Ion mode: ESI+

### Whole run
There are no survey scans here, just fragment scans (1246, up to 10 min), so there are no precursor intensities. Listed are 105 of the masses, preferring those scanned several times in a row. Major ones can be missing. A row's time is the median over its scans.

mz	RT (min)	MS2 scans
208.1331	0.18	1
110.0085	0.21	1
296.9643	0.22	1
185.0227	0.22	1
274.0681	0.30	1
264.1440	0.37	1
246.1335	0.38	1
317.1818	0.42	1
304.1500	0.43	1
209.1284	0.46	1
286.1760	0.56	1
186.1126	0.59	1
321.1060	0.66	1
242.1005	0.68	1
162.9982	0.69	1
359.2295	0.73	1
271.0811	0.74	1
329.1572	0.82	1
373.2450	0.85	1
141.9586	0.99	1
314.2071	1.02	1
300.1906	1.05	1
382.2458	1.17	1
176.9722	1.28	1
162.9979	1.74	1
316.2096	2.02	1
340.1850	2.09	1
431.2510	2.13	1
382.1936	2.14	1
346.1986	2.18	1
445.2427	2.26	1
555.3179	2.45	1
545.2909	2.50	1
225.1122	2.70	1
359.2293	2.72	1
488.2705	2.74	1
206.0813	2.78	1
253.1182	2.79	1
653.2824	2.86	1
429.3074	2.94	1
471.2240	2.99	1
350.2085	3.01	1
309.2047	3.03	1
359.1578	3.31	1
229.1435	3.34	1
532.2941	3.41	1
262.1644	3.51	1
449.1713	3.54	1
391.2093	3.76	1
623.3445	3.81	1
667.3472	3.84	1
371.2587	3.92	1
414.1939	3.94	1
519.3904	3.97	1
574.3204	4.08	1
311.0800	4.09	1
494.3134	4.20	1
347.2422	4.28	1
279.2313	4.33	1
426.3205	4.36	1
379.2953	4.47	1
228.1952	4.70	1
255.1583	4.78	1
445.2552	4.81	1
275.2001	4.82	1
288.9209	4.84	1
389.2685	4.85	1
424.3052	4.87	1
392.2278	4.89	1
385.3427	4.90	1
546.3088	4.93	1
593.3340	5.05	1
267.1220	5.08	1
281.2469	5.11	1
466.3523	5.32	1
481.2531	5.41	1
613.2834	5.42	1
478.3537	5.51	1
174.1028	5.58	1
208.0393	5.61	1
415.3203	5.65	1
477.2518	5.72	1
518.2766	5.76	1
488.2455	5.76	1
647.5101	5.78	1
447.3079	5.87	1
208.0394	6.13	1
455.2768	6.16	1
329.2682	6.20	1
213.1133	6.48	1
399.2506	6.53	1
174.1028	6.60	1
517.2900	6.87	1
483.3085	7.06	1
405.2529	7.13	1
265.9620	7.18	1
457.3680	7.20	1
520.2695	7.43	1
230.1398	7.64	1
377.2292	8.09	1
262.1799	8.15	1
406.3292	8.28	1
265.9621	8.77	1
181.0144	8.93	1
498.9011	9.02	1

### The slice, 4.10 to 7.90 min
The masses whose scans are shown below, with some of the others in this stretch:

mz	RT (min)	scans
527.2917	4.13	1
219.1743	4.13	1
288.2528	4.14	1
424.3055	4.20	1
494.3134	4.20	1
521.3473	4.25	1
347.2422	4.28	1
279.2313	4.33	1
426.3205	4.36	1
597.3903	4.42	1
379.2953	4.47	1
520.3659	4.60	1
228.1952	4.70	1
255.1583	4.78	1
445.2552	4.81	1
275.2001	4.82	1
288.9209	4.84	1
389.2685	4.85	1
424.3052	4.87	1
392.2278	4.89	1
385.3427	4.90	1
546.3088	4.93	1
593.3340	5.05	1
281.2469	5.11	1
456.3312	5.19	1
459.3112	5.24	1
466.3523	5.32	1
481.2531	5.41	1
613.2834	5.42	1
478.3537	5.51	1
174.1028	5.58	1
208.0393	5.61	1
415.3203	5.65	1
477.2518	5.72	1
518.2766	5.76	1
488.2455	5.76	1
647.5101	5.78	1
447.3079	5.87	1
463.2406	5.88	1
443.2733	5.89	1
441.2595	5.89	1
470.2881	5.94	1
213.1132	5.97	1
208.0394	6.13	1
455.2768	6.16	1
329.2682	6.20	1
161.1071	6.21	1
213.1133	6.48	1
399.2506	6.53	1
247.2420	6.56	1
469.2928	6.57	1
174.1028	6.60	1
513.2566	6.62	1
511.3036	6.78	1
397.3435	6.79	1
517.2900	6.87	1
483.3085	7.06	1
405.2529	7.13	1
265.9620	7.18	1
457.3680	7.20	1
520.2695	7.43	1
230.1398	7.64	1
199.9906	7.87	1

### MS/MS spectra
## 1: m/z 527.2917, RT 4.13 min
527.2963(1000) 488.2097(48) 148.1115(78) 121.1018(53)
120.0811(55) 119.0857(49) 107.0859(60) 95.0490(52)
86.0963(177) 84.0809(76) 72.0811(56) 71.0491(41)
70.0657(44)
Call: Fragments with one fitting formula: 148.1115 C10H14N+, 121.1018 C9H13+, 120.0811 C8H10N+, 119.0857 C9H11+, 107.0859 C8H11+, 95.0490 C6H7O+, 86.0963 C5H12N+, 84.0809 C5H10N+, 72.0811 C4H10N+, 71.0491 C4H7O+, 70.0657 C4H8N+. Possible markers: 120.0811 (phenylalanine immonium), 86.0963 (leucine or isoleucine immonium), 84.0809 (lysine or pipecolate immonium). Ranked ion formulas (unconfirmed): C33H39N2O4+, score 0.09.

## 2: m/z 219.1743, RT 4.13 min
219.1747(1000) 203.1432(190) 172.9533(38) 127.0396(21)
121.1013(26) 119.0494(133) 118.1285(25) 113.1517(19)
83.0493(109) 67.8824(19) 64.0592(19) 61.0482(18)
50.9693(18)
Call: Composition C15H23O+; not identified further. Confidence 0.96.
Peak assignments:
m/z 219.1747 C15H23O+ (precursor)
m/z 203.1432 C14H19O+ (CH4 lost)
m/z 121.1013 C9H13+ (C6H10O lost)
m/z 119.0494 C8H7O+ (C7H16 lost)
m/z 83.0493 C5H7O+ (C10H16 lost)
Possible structures for C15H22O [M+H]+ (probability):
13% Curlone, C=C1C=CC(C(C)CC(=O)C=C(C)C)CC1
4% 2-methyl-6-(4-methylcyclohexa-2,5-dien-1-yl)hept-2-en-4-one, CC(C)=CC(=O)CC(C)C1C=CC(C)C=C1
4% alpha-Atlantone, CC(C)=CC(=O)C=C(C)C1CC=C(C)CC1
79% other

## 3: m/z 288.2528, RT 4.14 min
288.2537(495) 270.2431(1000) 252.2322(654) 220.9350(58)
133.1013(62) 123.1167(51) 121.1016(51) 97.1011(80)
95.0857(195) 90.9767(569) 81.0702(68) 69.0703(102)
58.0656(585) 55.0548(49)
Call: Likely formula C16H33NO3 ([M+H]+, ion C16H34NO3+). Confidence 0.91.
Peak assignments:
m/z 288.2537 C16H34NO3+ (precursor)
m/z 270.2431 C16H32NO2+ (H2O lost)
m/z 252.2322 C16H30NO+ (2 H2O lost)
m/z 133.1013 C10H13+
m/z 123.1167 C9H15+
m/z 121.1016 C9H13+
m/z 97.1011 C7H13+ (C9H21NO3 lost)
m/z 95.0857 C7H11+
m/z 81.0702 C6H9+
m/z 69.0703 C5H9+
m/z 58.0656 C3H8N+
m/z 55.0548 C4H7+

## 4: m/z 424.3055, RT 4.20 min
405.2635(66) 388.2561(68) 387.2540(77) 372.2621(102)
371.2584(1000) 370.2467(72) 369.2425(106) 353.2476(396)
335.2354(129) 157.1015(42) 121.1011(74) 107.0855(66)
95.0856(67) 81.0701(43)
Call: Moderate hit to 3-Dehydrocholic acid, CC(CCC(=O)O)C1CCC2C3C(O)CC4CC(=O)CCC4(C)C3CC(O)C12C; C24H38O5 as [M+NH4]+. The formula is firmer than the structure.
Peak assignments:
m/z 371.2584 C24H35O3+ (2 H2O + NH3 lost)
m/z 353.2476 C24H33O2+
m/z 157.1015 C12H13+
m/z 121.1011 C9H13+
m/z 107.0855 C8H11+
m/z 95.0856 C7H11+
m/z 81.0701 C6H9+

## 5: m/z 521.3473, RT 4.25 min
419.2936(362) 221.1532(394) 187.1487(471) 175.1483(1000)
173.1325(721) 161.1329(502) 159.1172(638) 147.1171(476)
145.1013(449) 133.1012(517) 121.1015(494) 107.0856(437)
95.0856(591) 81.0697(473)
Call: Fragments with one fitting formula: 173.1325 C13H17+, 161.1329 C12H17+, 159.1172 C12H15+, 147.1171 C11H15+, 145.1013 C11H13+, 133.1012 C10H13+, 121.1015 C9H13+, 107.0856 C8H11+, 95.0856 C7H11+, 81.0697 C6H9+.

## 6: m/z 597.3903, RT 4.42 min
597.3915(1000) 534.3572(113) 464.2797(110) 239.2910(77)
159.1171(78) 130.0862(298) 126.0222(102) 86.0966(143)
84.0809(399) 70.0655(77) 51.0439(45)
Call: Fragments with one fitting formula: 159.1171 C12H15+, 130.0862 C6H12NO2+, 86.0966 C5H12N+, 84.0809 C5H10N+, 70.0655 C4H8N+. Possible markers: 86.0966 (leucine or isoleucine immonium), 84.0809 (lysine or pipecolate immonium), 70.0655 (proline immonium). Ranked ion formulas (unconfirmed): C35H53N2O6+, score 0.34.

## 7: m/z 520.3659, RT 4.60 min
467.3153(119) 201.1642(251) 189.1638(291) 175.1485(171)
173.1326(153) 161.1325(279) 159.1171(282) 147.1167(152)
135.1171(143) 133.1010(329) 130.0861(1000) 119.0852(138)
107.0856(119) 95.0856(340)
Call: Ranked ion formulas (unconfirmed): C27H54NO6S+, score 0.85. Under C27H54NO6S+: assigned product ions: 201.1642 C15H21+, 189.1638 C14H21+, 175.1485 C13H19+, 173.1326 C13H17+, 161.1325 C12H17+, 159.1171 C12H15+, 147.1167 C11H15+, 135.1171 C10H15+, 133.1010 C10H13+, 130.0861 C6H12NO2+, 119.0852 C9H11+, 107.0856 C8H11+, 95.0856 C7H11+.

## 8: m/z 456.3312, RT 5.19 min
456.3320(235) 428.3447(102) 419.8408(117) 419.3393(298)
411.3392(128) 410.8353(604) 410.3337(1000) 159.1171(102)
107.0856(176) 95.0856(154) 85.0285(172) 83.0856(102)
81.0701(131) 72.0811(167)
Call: Ion formula probably C25H46NO6+. A better scan would help confirm this. Some main peaks are unassigned, so the spectrum may be mixed.

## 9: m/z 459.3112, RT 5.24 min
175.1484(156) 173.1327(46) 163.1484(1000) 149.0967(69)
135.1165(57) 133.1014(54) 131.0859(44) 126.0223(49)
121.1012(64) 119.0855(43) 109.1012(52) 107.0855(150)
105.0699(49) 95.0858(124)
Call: Likely formula C28H42O5 ([M+H]+, ion C28H43O5+). Confidence 0.82.
Peak assignments:
m/z 175.1484 C13H19+
m/z 173.1327 C13H17+
m/z 163.1484 C12H19+
m/z 149.0967 C10H13O+
m/z 135.1165 C10H15+
m/z 133.1014 C10H13+
m/z 131.0859 C10H11+
m/z 121.1012 C9H13+
m/z 119.0855 C9H11+
m/z 109.1012 C8H13+
m/z 107.0855 C8H11+
m/z 105.0699 C8H9+
m/z 95.0858 C7H11+

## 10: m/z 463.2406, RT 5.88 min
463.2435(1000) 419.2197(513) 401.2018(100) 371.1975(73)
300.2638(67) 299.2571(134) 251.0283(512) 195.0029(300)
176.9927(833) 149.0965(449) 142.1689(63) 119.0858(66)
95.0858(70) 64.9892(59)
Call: Fragments with one fitting formula: 149.0965 C10H13O+, 119.0858 C9H11+, 95.0858 C7H11+.

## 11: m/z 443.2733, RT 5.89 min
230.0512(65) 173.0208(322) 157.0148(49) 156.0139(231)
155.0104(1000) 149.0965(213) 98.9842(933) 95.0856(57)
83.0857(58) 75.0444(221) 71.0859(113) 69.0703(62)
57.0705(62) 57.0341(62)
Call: Fragments with one fitting formula: 149.0965 C10H13O+, 95.0856 C7H11+, 83.0857 C6H11+, 75.0444 C3H7O2+, 71.0859 C5H11+, 69.0703 C5H9+, 57.0705 C4H9+, 57.0341 C3H5O+.

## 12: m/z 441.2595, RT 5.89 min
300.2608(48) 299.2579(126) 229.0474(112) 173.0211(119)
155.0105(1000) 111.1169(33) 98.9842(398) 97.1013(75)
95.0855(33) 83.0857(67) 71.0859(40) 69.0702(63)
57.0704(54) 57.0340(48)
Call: Tentatively the lipid LPG O-14:1 (C20H41O8P, [M+H]+). Confidence 0.64.
Peak assignments:
m/z 299.2579 C18H35O3+ (C2H7O5P lost)
m/z 229.0474 C6H14O7P+
m/z 173.0211 C3H10O6P+
m/z 155.0105 C3H8O5P+
m/z 98.9842 H4O4P+
m/z 97.1013 C7H13+
m/z 83.0857 C6H11+
m/z 71.0859 C5H11+
m/z 69.0702 C5H9+
m/z 57.0704 C4H9+
m/z 57.0340 C3H5O+

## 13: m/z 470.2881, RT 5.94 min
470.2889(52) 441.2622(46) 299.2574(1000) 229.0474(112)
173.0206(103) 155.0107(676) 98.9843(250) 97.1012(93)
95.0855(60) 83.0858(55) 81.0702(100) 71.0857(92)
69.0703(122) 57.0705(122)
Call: Tentatively the lipid LPA 18:1;O (C21H41O8P, [M+NH4]+). Confidence 0.56.
Peak assignments:
m/z 470.2889 C21H45NO8P+ (precursor)
m/z 441.2622 C20H42O8P+ (CH3N lost)
m/z 299.2574 C18H35O3+ (C3H10NO5P lost)
m/z 229.0474 C6H14O7P+
m/z 173.0206 C3H10O6P+
m/z 155.0107 C3H8O5P+
m/z 98.9843 H4O4P+
m/z 97.1012 C7H13+
m/z 95.0855 C7H11+
m/z 83.0858 C6H11+
m/z 81.0702 C6H9+
m/z 71.0857 C5H11+
m/z 69.0703 C5H9+
m/z 57.0705 C4H9+

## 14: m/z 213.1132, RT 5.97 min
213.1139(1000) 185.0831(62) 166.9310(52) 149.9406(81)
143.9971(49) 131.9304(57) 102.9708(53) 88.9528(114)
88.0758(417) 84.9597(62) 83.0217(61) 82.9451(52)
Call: Losses from the precursor: C2H4 to 185.0831. Fragments with one fitting formula: 88.0758 C4H10NO+.

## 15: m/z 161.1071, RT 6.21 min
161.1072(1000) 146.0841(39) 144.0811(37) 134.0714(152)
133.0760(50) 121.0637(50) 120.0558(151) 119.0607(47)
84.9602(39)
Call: Losses from the precursor: NH3 to 144.0811, C2H4 to 133.0760, C3H6 to 119.0607. Fragments with one fitting formula: 144.0811 C10H10N+, 133.0760 C8H9N2+, 119.0607 C7H7N2+.

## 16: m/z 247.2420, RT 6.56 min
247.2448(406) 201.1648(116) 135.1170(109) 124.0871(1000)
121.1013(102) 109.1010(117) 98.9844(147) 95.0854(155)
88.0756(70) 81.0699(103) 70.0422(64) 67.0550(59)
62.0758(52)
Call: Fragments with one fitting formula: 135.1170 C10H15+, 121.1013 C9H13+, 109.1010 C8H13+, 95.0854 C7H11+, 81.0699 C6H9+.

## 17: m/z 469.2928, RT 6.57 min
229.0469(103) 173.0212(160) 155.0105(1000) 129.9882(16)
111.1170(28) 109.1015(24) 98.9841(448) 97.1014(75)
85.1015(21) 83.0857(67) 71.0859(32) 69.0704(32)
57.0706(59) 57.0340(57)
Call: Lipid LPG O-16:1 (C22H45O8P, [M+H]+); chains and positions are not fixed. Confidence 0.93.
Peak assignments:
m/z 229.0469 C6H14O7P+
m/z 173.0212 C3H10O6P+
m/z 155.0105 C3H8O5P+
m/z 98.9841 H4O4P+
m/z 97.1014 C7H13+
m/z 83.0857 C6H11+
m/z 57.0706 C4H9+
m/z 57.0340 C3H5O+

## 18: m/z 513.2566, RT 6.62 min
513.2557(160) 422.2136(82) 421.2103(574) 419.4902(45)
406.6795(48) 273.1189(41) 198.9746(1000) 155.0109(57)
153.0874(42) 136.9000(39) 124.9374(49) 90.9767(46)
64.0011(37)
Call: Elutes with scan 17, and together they fit one molecule, C22H45O8P, as [M+H]+ there and [M+2Na-H]+ here. Without that clue: Ranked ion formulas (unconfirmed): C26H38N2NaO7+, score 0.24.

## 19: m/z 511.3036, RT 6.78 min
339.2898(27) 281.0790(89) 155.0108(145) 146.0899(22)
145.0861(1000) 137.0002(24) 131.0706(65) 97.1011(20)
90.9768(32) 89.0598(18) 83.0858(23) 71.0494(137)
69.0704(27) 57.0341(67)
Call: Ion formula probably C24H48O9P+.
Peak assignments:
m/z 281.0790 C10H18O7P+
m/z 155.0108 C3H8O5P+
m/z 145.0861 C7H13O3+
m/z 131.0706 C6H11O3+
m/z 71.0494 C4H7O+
m/z 57.0341 C3H5O+

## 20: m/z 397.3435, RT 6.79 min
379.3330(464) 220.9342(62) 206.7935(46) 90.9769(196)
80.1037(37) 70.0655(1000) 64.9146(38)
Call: Losses from the precursor: H2O to 379.3330. Ranked ion formulas (unconfirmed): C23H45N2O3+, score 0.80. The first would be C23H44N2O3 as [M+H]+. Under C23H45N2O3+: assigned product ions: 379.3330 C23H43N2O2+, 70.0655 C4H8N+.

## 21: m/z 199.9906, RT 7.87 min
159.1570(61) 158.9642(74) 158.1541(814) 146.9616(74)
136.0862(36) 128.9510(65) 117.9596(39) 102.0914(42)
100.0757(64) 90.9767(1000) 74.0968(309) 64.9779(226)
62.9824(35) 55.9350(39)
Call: Reads as inorganic or metal-containing ion. Confidence 0.80.

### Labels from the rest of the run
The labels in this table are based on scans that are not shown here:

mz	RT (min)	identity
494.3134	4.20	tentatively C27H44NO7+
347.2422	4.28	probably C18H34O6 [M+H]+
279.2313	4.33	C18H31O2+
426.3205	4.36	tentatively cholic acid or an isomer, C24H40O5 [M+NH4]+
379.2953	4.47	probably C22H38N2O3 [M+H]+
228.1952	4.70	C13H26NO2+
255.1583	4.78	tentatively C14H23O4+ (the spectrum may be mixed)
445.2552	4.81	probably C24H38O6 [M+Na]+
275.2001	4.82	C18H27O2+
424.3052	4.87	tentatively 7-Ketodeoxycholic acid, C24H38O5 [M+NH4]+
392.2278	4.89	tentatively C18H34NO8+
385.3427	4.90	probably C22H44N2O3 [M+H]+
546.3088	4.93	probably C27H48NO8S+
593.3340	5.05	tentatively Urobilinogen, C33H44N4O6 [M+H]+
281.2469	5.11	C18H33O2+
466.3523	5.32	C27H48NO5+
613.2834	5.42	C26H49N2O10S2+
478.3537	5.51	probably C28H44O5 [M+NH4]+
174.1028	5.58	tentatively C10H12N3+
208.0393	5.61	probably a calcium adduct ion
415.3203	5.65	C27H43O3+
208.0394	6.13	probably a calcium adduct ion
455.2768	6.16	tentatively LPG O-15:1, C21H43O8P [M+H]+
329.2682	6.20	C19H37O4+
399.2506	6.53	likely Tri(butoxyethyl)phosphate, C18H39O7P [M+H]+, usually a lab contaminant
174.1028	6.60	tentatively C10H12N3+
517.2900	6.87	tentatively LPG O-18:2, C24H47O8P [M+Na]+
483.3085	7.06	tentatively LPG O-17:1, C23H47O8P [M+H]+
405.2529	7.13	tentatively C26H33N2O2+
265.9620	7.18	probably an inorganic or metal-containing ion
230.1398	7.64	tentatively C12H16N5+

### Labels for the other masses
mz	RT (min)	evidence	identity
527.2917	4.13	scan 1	not assigned
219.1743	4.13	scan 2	C15H23O+
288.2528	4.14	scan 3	probably C16H33NO3 [M+H]+
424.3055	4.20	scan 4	tentatively 3-Dehydrocholic acid or an isomer, C24H38O5 [M+NH4]+
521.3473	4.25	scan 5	not assigned
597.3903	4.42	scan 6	not assigned
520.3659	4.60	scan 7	not assigned
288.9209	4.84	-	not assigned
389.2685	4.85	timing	probably [M+H-H2O]+ of the molecule that gives 424.3052 (tentatively 7-Ketodeoxycholic acid)
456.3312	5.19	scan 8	tentatively C25H46NO6+ (the spectrum may be mixed)
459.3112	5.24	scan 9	probably C28H42O5 [M+H]+
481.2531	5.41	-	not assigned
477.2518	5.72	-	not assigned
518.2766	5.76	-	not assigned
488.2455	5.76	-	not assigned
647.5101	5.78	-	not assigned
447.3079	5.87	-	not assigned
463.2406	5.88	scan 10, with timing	probably [M+Na]+ of the molecule that gives 441.2595 (tentatively LPG O-14:1)
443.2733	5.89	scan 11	not assigned
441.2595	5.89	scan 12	tentatively LPG O-14:1, C20H41O8P [M+H]+
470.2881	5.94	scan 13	tentatively LPA 18:1;O, C21H41O8P [M+NH4]+
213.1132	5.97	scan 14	not assigned
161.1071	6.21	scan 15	not assigned
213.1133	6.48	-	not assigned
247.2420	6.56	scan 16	not assigned
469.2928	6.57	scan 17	LPG O-16:1, C22H45O8P [M+H]+
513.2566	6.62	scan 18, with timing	probably [M+2Na-H]+ of the molecule that gives 469.2928 (LPG O-16:1)
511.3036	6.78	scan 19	tentatively C24H48O9P+
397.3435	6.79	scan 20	not assigned
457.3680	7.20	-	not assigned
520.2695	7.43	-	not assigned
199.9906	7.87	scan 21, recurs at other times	probably an inorganic or metal-containing ion (perhaps background, or a peak's tail)

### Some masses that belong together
- At 4.87 min, 2 masses probably come from one molecule, tentatively 7-Ketodeoxycholic acid (C24H38O5): 424.3052 [M+NH4]+ and 389.2685 [M+H-H2O]+.
- At 5.89 min, 2 masses probably come from one molecule, tentatively LPG O-14:1 (C20H41O8P): 441.2595 [M+H]+ and 463.2406 [M+Na]+.
- At 6.57 min, 2 masses probably come from one molecule, LPG O-16:1 (C22H45O8P): 469.2928 [M+H]+ and 513.2566 [M+2Na-H]+.